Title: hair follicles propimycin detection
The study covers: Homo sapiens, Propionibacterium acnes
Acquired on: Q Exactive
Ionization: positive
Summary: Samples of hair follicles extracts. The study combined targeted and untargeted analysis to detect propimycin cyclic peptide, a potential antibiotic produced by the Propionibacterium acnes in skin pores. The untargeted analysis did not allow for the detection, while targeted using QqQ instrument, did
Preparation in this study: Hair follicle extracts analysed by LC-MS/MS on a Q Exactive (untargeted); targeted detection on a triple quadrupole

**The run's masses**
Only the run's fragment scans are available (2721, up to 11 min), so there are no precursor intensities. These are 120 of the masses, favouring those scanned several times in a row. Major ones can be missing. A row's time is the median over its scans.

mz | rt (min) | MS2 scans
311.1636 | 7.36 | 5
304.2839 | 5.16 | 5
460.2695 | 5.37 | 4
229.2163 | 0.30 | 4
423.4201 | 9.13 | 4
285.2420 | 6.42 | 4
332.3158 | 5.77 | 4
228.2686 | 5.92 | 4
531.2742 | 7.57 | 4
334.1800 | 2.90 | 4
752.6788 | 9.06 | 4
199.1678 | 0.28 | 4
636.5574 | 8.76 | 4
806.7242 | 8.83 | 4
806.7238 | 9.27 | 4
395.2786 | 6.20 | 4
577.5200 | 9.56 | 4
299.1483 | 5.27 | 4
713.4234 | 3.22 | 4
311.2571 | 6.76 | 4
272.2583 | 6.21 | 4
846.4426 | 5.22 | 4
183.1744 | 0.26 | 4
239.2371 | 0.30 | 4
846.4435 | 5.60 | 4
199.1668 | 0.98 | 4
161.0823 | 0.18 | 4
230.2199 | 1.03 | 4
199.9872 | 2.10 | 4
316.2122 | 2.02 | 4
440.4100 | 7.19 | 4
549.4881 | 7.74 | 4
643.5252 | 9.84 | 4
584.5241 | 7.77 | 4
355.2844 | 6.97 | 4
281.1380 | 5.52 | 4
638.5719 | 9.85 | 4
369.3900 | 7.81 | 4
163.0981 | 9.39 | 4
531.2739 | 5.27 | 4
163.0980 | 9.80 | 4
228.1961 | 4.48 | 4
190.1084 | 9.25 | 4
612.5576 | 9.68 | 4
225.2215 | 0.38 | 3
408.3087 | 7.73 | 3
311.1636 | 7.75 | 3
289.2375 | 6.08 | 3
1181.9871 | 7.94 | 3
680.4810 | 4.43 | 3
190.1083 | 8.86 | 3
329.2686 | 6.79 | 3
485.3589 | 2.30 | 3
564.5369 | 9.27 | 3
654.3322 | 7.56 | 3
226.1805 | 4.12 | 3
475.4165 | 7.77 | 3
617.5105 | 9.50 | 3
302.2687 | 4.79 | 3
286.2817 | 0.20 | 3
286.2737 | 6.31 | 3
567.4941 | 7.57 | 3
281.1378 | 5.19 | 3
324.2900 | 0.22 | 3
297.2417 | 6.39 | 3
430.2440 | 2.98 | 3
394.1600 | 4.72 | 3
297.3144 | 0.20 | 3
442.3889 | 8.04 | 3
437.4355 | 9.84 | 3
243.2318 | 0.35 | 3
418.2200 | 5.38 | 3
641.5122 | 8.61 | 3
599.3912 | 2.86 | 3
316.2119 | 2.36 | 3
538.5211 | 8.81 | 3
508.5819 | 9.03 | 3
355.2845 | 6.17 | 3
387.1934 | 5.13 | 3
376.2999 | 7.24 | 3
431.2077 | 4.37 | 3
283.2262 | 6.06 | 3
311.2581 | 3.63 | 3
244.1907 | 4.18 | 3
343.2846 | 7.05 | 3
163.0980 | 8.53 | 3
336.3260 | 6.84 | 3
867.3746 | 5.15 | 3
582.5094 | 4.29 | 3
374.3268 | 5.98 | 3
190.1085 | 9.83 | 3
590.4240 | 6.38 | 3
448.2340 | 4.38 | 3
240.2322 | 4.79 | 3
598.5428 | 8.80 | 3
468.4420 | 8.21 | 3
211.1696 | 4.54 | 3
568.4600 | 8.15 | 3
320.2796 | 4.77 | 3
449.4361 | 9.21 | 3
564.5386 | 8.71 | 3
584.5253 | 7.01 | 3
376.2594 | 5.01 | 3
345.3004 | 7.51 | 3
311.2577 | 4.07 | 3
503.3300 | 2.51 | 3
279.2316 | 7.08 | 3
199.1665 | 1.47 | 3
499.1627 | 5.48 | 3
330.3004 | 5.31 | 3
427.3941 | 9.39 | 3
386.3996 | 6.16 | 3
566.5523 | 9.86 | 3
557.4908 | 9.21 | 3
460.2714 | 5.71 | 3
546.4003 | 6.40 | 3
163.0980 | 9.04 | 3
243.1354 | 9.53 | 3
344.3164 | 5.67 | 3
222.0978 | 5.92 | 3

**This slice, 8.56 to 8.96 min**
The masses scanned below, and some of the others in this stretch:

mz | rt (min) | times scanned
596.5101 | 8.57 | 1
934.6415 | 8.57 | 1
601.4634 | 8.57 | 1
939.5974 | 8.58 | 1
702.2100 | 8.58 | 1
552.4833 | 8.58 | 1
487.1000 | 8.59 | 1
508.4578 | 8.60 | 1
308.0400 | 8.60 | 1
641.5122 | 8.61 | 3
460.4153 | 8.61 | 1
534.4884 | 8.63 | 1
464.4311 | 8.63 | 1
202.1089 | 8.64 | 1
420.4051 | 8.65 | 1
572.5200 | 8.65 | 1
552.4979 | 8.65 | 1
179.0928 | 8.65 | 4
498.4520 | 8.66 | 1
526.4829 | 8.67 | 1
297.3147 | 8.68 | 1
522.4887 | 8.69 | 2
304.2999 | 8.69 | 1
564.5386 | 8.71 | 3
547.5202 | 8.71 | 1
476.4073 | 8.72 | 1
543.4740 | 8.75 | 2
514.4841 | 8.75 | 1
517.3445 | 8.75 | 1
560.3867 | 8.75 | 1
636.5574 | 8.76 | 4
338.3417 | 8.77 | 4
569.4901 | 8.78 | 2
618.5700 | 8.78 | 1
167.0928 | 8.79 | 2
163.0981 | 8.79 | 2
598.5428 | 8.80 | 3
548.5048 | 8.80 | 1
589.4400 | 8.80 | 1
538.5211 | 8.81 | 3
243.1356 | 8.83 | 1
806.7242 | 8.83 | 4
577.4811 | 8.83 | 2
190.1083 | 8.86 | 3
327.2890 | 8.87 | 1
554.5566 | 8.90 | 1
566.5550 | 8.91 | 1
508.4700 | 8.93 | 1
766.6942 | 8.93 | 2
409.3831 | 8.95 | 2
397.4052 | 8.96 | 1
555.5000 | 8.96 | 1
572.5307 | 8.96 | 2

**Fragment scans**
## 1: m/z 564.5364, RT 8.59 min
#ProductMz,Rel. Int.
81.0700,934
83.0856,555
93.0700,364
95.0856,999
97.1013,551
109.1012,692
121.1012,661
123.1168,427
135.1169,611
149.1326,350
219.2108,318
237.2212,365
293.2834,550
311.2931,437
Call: Formula candidates: C36H70NO3+, score 0.82. Assuming C36H70NO3+: peaks explained: 311.2931 C20H39O2+, 293.2834 C20H37O+, 237.2212 C16H29O+, 219.2108 C16H27+, 109.1012 C8H13+, 97.1013 C7H13+, 95.0856 C7H11+, 93.0700 C7H9+, 83.0856 C6H11+, 81.0700 C6H9+. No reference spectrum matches.

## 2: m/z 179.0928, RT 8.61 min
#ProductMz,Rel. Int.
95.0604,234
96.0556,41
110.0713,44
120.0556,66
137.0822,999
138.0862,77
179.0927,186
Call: Likely formula C8H10N4O ([M+H]+, ion C8H11N4O+).
Peak formulas, by exact mass: 95.0604: C5H7N2+ (C3H4N2O lost); 96.0556: C4H6N3+ (C4H5NO lost); 110.0713: C5H8N3+ (C3H3NO lost); 120.0556: C6H6N3+ (C2H5NO lost); 137.0822: C6H9N4+ (C2H2O lost); 179.0927: C8H11N4O+ (precursor)

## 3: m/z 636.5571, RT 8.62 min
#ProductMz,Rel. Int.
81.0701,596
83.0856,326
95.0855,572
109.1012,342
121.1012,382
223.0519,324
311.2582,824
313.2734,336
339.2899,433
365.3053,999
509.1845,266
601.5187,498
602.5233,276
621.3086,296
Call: Fragments are those of a diacylglycerol. Mass fits DG 36:3, C39H70O5, as [M+NH4]+.
Peak formulas, by exact mass: 81.0701: C6H9+; 83.0856: C6H11+; 95.0855: C7H11+; 109.1012: C8H13+; 311.2582: C19H35O3+; 313.2734: C19H37O3+; 339.2899: C21H39O3+; 365.3053: C23H41O3+; 601.5187: C39H69O4+ (H2O + NH3 lost)

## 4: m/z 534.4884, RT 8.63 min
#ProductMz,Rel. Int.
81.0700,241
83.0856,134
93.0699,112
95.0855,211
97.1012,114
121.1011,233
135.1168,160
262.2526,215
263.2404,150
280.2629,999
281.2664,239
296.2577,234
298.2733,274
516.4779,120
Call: Likely formula C34H63NO3 ([M+H]+, ion C34H64NO3+).
Peak formulas, by exact mass: 81.0700: C6H9+; 83.0856: C6H11+; 93.0699: C7H9+; 95.0855: C7H11+; 97.1012: C7H13+; 262.2526: C18H32N+; 280.2629: C18H34NO+; 296.2577: C18H34NO2+; 298.2733: C18H36NO2+; 516.4779: C34H62NO2+ (H2O lost)

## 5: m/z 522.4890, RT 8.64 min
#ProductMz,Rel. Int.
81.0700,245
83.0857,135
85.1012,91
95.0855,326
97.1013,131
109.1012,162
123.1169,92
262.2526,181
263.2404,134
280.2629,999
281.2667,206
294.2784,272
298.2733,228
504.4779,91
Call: The ion is C33H64NO3+.
Peak formulas, by exact mass: 81.0700: C6H9+; 83.0857: C6H11+; 85.1012: C6H13+; 95.0855: C7H11+; 97.1013: C7H13+; 109.1012: C8H13+; 262.2526: C18H32N+; 280.2629: C18H34NO+; 294.2784: C19H36NO+; 298.2733: C18H36NO2+; 504.4779: C33H62NO2+ (H2O lost)

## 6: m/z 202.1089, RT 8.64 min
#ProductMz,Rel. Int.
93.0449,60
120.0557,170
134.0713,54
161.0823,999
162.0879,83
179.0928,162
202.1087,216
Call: The ion is C10H12N5+.
Peak formulas, by exact mass: 93.0449: C5H5N2+; 120.0557: C6H6N3+ (C4H6N2 lost); 134.0713: C7H8N3+ (C3H4N2 lost); 161.0823: C8H9N4+ (C2H3N lost); 202.1087: C10H12N5+ (precursor)

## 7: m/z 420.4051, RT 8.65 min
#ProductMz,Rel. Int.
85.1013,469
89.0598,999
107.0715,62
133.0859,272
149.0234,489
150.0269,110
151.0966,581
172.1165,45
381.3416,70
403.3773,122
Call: Likely formula C24H50O4 ([M+NH4]+, ion C24H54NO4+).
Peak formulas, by exact mass: 85.1013: C6H13+; 151.0966: C6H15O4+; 403.3773: C24H51O4+ (NH3 lost)
Possible structures for C24H50O4 [M+NH4]+ (probability): 2-[2-(2-octadecoxyethoxy)ethoxy]ethanol, CCCCCCCCCCCCCCCCCCOCCOCCOCCO: 0.43; CC(C)CCCCCCCCCCCCCCCOCCOCCOCCO (in silico): 0.08; other: 0.49

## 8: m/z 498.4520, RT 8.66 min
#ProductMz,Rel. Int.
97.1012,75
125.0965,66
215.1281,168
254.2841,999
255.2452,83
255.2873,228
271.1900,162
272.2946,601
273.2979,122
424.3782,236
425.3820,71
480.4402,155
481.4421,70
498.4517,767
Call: The ion is C30H60NO4+. Likely class: Fatty Acyls.
Peak formulas, by exact mass: 97.1012: C7H13+; 125.0965: C8H13O+; 215.1281: C11H19O4+; 254.2841: C17H36N+; 271.1900: C15H27O4+; 272.2946: C17H38NO+; 424.3782: C26H50NO3+ (C4H10O lost); 480.4402: C30H58NO3+ (H2O lost); 498.4517: C30H60NO4+ (precursor)

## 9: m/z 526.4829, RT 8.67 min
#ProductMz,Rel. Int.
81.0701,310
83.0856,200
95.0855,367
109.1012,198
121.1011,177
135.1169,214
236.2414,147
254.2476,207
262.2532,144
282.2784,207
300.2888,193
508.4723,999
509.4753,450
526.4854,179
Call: The ion is C32H64NO4+.
Peak formulas, by exact mass: 81.0701: C6H9+; 83.0856: C6H11+; 95.0855: C7H11+; 109.1012: C8H13+; 254.2476: C16H32NO+; 262.2532: C18H32N+; 282.2784: C18H36NO+; 300.2888: C18H38NO2+; 508.4723: C32H62NO3+ (H2O lost); 526.4854: C32H64NO4+ (precursor)

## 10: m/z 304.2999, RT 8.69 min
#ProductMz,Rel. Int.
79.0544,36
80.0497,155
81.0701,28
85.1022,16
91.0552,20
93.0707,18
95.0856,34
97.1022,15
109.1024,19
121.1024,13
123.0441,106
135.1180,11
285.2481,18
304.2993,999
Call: [M]+ of C21H38N; a weak lead is Cetylpyridinium, CCCCCCCCCCCCCCCC[n+]1ccccc1 or something close to it.
Peak formulas, by exact mass: 79.0544: C6H7+; 80.0497: C5H6N+; 81.0701: C6H9+; 91.0552: C7H7+; 93.0707: C7H9+; 95.0856: C7H11+; 304.2993: C21H38N+ (precursor)

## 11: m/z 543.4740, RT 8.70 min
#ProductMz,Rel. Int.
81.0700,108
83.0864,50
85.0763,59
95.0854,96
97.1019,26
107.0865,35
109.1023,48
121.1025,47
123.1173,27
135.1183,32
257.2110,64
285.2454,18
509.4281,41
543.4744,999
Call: Fragments with one fitting formula: 97.1019 C7H13+, 95.0854 C7H11+, 85.0763 C4H9N2+, 83.0864 C6H11+, 81.0700 C6H9+. Formula candidates: C31H63N2O5+, score 0.27. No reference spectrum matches.

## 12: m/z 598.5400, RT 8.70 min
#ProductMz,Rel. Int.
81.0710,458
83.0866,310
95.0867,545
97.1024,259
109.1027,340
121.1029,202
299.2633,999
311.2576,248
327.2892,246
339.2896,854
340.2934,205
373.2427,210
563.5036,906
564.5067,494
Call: diacylglycerol; DG 33:1; C36H68O5; [M+NH4]+.
Peak formulas, by exact mass: 311.2576: C19H35O3+; 327.2892: C20H39O3+; 339.2896: C21H39O3+; 563.5036: C36H67O4+ (H2O + NH3 lost)

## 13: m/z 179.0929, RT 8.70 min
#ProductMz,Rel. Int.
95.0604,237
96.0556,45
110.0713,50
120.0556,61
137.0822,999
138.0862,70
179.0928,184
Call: The ion is C8H11N4O+.
Peak formulas, by exact mass: 95.0604: C5H7N2+ (C3H4N2O lost); 96.0556: C4H6N3+ (C4H5NO lost); 110.0713: C5H8N3+ (C3H3NO lost); 120.0556: C6H6N3+ (C2H5NO lost); 137.0822: C6H9N4+ (C2H2O lost); 179.0928: C8H11N4O+ (precursor)

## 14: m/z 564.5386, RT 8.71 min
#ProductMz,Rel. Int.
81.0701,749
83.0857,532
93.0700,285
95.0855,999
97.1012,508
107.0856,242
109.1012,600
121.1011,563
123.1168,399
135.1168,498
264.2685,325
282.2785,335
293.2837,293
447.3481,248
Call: Fragments with one fitting formula: 109.1012 C8H13+, 107.0856 C8H11+, 97.1012 C7H13+, 95.0855 C7H11+, 93.0700 C7H9+, 83.0857 C6H11+, 81.0701 C6H9+. No formula scored well. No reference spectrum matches.

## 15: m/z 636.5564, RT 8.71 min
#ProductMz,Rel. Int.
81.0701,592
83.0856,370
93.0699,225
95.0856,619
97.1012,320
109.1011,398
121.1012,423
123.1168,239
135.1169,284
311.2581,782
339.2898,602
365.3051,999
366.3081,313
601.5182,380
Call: diacylglycerol; DG 36:3; C39H70O5; [M+NH4]+.
Peak formulas, by exact mass: 81.0701: C6H9+; 83.0856: C6H11+; 93.0699: C7H9+; 95.0856: C7H11+; 97.1012: C7H13+; 109.1011: C8H13+; 311.2581: C19H35O3+; 339.2898: C21H39O3+; 365.3051: C23H41O3+; 601.5182: C39H69O4+ (H2O + NH3 lost)

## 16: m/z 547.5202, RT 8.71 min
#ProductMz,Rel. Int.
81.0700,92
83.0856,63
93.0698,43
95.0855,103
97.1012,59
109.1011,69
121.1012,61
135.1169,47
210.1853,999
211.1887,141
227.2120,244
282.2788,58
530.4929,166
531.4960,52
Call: Formula only (level 4): ion C35H67N2O2+; adduct uncertain.
Peak formulas, by exact mass: 81.0700: C6H9+; 83.0856: C6H11+; 93.0698: C7H9+; 95.0855: C7H11+; 97.1012: C7H13+; 109.1011: C8H13+; 210.1853: C13H24NO+; 227.2120: C13H27N2O+; 282.2788: C18H36NO+; 530.4929: C35H64NO2+ (NH3 lost)

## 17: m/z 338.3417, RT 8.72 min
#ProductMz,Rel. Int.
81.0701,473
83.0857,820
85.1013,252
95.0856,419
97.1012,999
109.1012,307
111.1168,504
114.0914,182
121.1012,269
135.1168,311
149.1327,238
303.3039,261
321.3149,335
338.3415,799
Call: [M+H]+ of FA 22:1 amide, C22H43NO; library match, given at the level the spectrum supports. (fatty acid amide).
Peak formulas, by exact mass: 81.0701: C6H9+; 83.0857: C6H11+; 85.1013: C6H13+; 95.0856: C7H11+; 97.1012: C7H13+; 109.1012: C8H13+; 111.1168: C8H15+; 114.0914: C6H12NO+; 303.3039: C22H39+ (H2O + NH3 lost); 321.3149: C22H41O+ (NH3 lost); 338.3415: C22H44NO+ (precursor)

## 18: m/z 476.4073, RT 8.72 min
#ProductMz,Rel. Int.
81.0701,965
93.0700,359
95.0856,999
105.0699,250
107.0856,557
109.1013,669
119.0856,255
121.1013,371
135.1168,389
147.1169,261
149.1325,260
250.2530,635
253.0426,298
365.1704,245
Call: The ion is C30H54NO3+.
Peak formulas, by exact mass: 81.0701: C6H9+; 93.0700: C7H9+; 95.0856: C7H11+; 105.0699: C8H9+; 107.0856: C8H11+; 109.1013: C8H13+; 119.0856: C9H11+; 147.1169: C11H15+; 250.2530: C17H32N+

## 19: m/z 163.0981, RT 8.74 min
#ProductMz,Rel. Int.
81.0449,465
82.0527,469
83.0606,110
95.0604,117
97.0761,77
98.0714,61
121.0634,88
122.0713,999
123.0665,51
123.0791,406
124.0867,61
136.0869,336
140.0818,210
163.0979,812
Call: The ion is C8H11N4+.
Peak formulas, by exact mass: 81.0449: C4H5N2+ (C4H6N2 lost); 83.0606: C4H7N2+ (C4H4N2 lost); 95.0604: C5H7N2+ (C3H4N2 lost); 97.0761: C5H9N2+ (C3H2N2 lost); 98.0714: C4H8N3+ (C4H3N lost); 122.0713: C6H8N3+ (C2H3N lost); 123.0665: C5H7N4+ (C3H4 lost); 123.0791: C6H9N3+•; 124.0867: C6H10N3+ (C2HN lost); 136.0869: C7H10N3+ (HCN lost); 163.0979: C8H11N4+ (precursor)

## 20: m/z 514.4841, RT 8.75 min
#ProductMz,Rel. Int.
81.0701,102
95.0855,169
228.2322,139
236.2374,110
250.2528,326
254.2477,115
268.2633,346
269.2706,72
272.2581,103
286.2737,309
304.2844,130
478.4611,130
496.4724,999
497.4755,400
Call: Likely formula C31H63NO4 ([M+H]+, ion C31H64NO4+). Likely class: Sphingolipids.
Peak formulas, by exact mass: 81.0701: C6H9+; 95.0855: C7H11+; 228.2322: C14H30NO+; 236.2374: C16H30N+; 250.2528: C17H32N+; 254.2477: C16H32NO+; 268.2633: C17H34NO+; 272.2581: C16H34NO2+; 286.2737: C17H36NO2+; 304.2844: C17H38NO3+; 478.4611: C31H60NO2+ (2 H2O lost); 496.4724: C31H62NO3+ (H2O lost)

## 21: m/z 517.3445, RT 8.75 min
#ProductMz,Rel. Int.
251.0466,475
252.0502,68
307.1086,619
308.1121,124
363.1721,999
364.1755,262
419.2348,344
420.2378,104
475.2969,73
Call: Likely formula C31H49O4P ([M+H]+, ion C31H50O4P+). Likely class: Organic phosphoric acids and derivatives.
Peak formulas, by exact mass: 251.0466: C12H12O4P+; 307.1086: C16H20O4P+; 363.1721: C20H28O4P+; 419.2348: C24H36O4P+ (C7H14 lost); 475.2969: C28H44O4P+ (C3H6 lost)
Possible structures for C31H49O4P [M+H]+ (probability): CC(C)OP(=O)(Oc1ccc(C(C)(C)C)cc1C(C)(C)C)Oc1ccc(C(C)(C)C)cc1C(C)(C)C (in silico): 0.14; CCCOP(=O)(Oc1ccc(C(C)(C)C)cc1C(C)(C)C)Oc1ccc(C(C)(C)C)cc1C(C)(C)C (in silico): 0.06; other: 0.80

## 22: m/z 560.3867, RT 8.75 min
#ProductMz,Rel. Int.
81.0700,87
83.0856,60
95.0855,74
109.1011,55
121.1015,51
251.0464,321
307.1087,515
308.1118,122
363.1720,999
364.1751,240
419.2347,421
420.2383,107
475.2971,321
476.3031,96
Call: Fragments with one fitting formula: 109.1011 C8H13+, 95.0855 C7H11+, 83.0856 C6H11+, 81.0700 C6H9+. No formula scored well. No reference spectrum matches.

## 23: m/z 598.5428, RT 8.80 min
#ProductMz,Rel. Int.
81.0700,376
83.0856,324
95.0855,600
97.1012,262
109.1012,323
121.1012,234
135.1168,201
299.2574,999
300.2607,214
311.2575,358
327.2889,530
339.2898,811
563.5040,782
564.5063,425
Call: diacylglycerol; DG 33:1; C36H68O5; [M+NH4]+.
Peak formulas, by exact mass: 81.0700: C6H9+; 83.0856: C6H11+; 95.0855: C7H11+; 97.1012: C7H13+; 109.1012: C8H13+; 299.2574: C18H35O3+; 311.2575: C19H35O3+; 327.2889: C20H39O3+; 339.2898: C21H39O3+; 563.5040: C36H67O4+ (H2O + NH3 lost)

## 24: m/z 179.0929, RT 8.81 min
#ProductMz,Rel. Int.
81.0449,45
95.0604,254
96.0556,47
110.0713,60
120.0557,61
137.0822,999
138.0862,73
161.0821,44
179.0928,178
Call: Likely formula C8H10N4O ([M+H]+, ion C8H11N4O+).
Peak formulas, by exact mass: 81.0449: C4H5N2+ (C4H6N2O lost); 95.0604: C5H7N2+ (C3H4N2O lost); 96.0556: C4H6N3+ (C4H5NO lost); 110.0713: C5H8N3+ (C3H3NO lost); 120.0557: C6H6N3+ (C2H5NO lost); 137.0822: C6H9N4+ (C2H2O lost); 161.0821: C8H9N4+ (H2O lost); 179.0928: C8H11N4O+ (precursor)

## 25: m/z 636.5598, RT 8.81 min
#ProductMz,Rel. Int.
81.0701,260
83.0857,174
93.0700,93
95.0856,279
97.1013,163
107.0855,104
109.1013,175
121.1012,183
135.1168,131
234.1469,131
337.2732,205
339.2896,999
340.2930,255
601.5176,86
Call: The fragments point to diacylglycerol: DG 18:1_18:2, C39H70O5, [M+NH4]+.
Peak formulas, by exact mass: 81.0701: C6H9+; 83.0857: C6H11+; 93.0700: C7H9+; 95.0856: C7H11+; 97.1013: C7H13+; 107.0855: C8H11+; 109.1013: C8H13+; 337.2732: C21H37O3+; 339.2896: C21H39O3+; 601.5176: C39H69O4+ (H2O + NH3 lost)

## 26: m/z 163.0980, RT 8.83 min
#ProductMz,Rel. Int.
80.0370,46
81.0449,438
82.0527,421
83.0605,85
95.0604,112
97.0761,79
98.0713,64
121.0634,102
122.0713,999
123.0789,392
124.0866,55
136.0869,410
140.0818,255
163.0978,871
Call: The ion is C8H11N4+.
Peak formulas, by exact mass: 81.0449: C4H5N2+ (C4H6N2 lost); 83.0605: C4H7N2+ (C4H4N2 lost); 95.0604: C5H7N2+ (C3H4N2 lost); 97.0761: C5H9N2+ (C3H2N2 lost); 98.0713: C4H8N3+ (C4H3N lost); 121.0634: C6H7N3+•; 122.0713: C6H8N3+ (C2H3N lost); 123.0789: C6H9N3+•; 124.0866: C6H10N3+ (C2HN lost); 136.0869: C7H10N3+ (HCN lost); 163.0978: C8H11N4+ (precursor)

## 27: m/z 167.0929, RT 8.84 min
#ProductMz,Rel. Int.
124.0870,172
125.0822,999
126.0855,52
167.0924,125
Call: Likely formula C7H10N4O ([M+H]+, ion C7H11N4O+). Likely class: Organonitrogen compounds.
Peak formulas, by exact mass: 124.0870: C6H10N3+ (HNCO lost); 125.0822: C5H9N4+ (C2H2O lost); 167.0924: C7H11N4O+ (precursor)
Possible structures for C7H10N4O [M+H]+ (probability): CC(=O)Nc1nc(C)nc(C)n1 (in silico): 0.06; CC(=O)Nc1nnc(C)c(C)n1 (in silico): 0.05; N-[6-(methylamino)pyrimidin-4-yl]acetamide, CNc1cc(NC(C)=O)ncn1: 0.04; other: 0.85

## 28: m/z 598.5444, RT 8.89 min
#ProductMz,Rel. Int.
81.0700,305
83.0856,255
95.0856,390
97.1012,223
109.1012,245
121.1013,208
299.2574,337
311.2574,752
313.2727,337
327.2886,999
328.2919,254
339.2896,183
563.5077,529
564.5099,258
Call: Likely formula C36H68O5 ([M+NH4]+, ion C36H72NO5+). Likely class: Glycerolipids.
Peak formulas, by exact mass: 81.0700: C6H9+; 83.0856: C6H11+; 95.0856: C7H11+; 97.1012: C7H13+; 109.1012: C8H13+; 299.2574: C18H35O3+; 311.2574: C19H35O3+; 313.2727: C19H37O3+; 327.2886: C20H39O3+; 339.2896: C21H39O3+

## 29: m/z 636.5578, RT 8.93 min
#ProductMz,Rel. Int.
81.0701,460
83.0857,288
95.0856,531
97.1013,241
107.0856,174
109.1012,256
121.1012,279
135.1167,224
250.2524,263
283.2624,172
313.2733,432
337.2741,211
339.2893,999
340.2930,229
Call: The ion is C39H74NO5+. Likely class: Glycerolipids.
Peak formulas, by exact mass: 81.0701: C6H9+; 83.0857: C6H11+; 95.0856: C7H11+; 97.1013: C7H13+; 107.0856: C8H11+; 109.1012: C8H13+; 250.2524: C17H32N+; 283.2624: C18H35O2+; 313.2733: C19H37O3+; 337.2741: C21H37O3+; 339.2893: C21H39O3+

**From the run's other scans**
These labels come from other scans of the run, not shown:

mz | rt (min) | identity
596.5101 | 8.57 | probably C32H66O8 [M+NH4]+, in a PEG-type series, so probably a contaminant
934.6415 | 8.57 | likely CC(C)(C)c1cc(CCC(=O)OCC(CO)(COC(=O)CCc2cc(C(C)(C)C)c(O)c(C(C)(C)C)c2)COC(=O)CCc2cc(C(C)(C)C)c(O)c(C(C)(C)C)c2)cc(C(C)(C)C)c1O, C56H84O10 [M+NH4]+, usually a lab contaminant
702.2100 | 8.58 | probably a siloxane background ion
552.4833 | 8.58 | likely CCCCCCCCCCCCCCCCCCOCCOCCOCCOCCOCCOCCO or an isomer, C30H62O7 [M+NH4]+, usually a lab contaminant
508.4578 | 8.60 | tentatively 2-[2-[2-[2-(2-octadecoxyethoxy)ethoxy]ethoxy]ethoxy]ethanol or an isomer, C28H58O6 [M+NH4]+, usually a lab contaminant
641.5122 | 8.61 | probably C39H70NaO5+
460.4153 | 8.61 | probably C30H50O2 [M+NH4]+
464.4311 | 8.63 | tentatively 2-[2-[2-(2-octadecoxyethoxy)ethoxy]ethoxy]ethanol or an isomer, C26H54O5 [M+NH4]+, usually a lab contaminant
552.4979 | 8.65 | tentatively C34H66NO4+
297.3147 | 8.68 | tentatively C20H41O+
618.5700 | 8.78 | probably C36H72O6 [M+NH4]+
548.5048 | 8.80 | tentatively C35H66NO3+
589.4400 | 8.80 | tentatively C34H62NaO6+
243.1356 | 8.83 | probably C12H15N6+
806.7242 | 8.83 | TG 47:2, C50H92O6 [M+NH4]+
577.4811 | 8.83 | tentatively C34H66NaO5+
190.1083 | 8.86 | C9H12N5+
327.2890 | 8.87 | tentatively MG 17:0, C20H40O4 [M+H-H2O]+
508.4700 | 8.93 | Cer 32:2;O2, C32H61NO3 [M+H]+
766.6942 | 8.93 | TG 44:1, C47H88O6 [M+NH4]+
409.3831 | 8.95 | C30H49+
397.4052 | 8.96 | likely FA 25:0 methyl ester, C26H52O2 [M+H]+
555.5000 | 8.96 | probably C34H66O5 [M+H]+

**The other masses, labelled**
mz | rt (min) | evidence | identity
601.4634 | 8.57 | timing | probably [M+Na]+ of the molecule that gives 596.5101 (C32H66O8), in a PEG-type series, so probably a contaminant
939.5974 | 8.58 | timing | probably [M+Na]+ of the molecule that gives 934.6415 (C56H84O10), usually a lab contaminant
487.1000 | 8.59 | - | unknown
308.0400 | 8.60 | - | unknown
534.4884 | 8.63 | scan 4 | probably C34H63NO3 [M+H]+
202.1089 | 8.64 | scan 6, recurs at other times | C10H12N5+ (perhaps background, or a peak's tail)
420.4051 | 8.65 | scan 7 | probably C24H50O4 [M+NH4]+, in a PEG-type series, so probably a contaminant
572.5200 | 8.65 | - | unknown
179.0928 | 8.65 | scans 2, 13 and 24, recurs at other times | probably C8H10N4O [M+H]+ (perhaps background, or a peak's tail)
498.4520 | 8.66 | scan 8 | C30H60NO4+
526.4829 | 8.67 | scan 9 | C32H64NO4+
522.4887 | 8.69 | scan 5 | C33H64NO3+
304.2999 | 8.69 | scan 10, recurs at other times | tentatively Cetylpyridinium or an isomer, C21H38N [M]+, usually a lab contaminant (perhaps background, or a peak's tail)
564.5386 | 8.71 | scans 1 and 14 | unknown
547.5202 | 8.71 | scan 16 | C35H67N2O2+
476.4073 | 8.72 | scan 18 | C30H54NO3+
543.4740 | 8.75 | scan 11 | unknown
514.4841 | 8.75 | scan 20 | probably C31H63NO4 [M+H]+
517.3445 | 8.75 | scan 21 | probably C31H49O4P [M+H]+
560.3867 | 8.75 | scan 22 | unknown
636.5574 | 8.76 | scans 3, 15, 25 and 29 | DG 36:3, C39H70O5 [M+NH4]+
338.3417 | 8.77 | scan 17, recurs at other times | putatively FA 22:1 amide, C22H43NO [M+H]+, usually a lab contaminant (perhaps background, or a peak's tail)
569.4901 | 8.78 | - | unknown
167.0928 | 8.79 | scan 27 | probably C7H10N4O [M+H]+
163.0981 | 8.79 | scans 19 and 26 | C8H11N4+
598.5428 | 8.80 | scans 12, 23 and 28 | DG 33:1, C36H68O5 [M+NH4]+
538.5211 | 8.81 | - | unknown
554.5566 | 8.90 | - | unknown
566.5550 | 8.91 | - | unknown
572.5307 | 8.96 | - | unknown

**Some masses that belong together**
- At 8.57 min, 2 masses probably come from one molecule, C32H66O8, in a PEG-type series, so probably a contaminant: 596.5101 [M+NH4]+ and 601.4634 [M+Na]+.
- At 8.57 min, 2 masses probably come from one molecule, likely CC(C)(C)c1cc(CCC(=O)OCC(CO)(COC(=O)CCc2cc(C(C)(C)C)c(O)c(C(C)(C)C)c2)COC(=O)CCc2cc(C(C)(C)C)c(O)c(C(C)(C)C)c2)cc(C(C)(C)C)c1O (C56H84O10), usually a lab contaminant: 934.6415 [M+NH4]+ and 939.5974 [M+Na]+.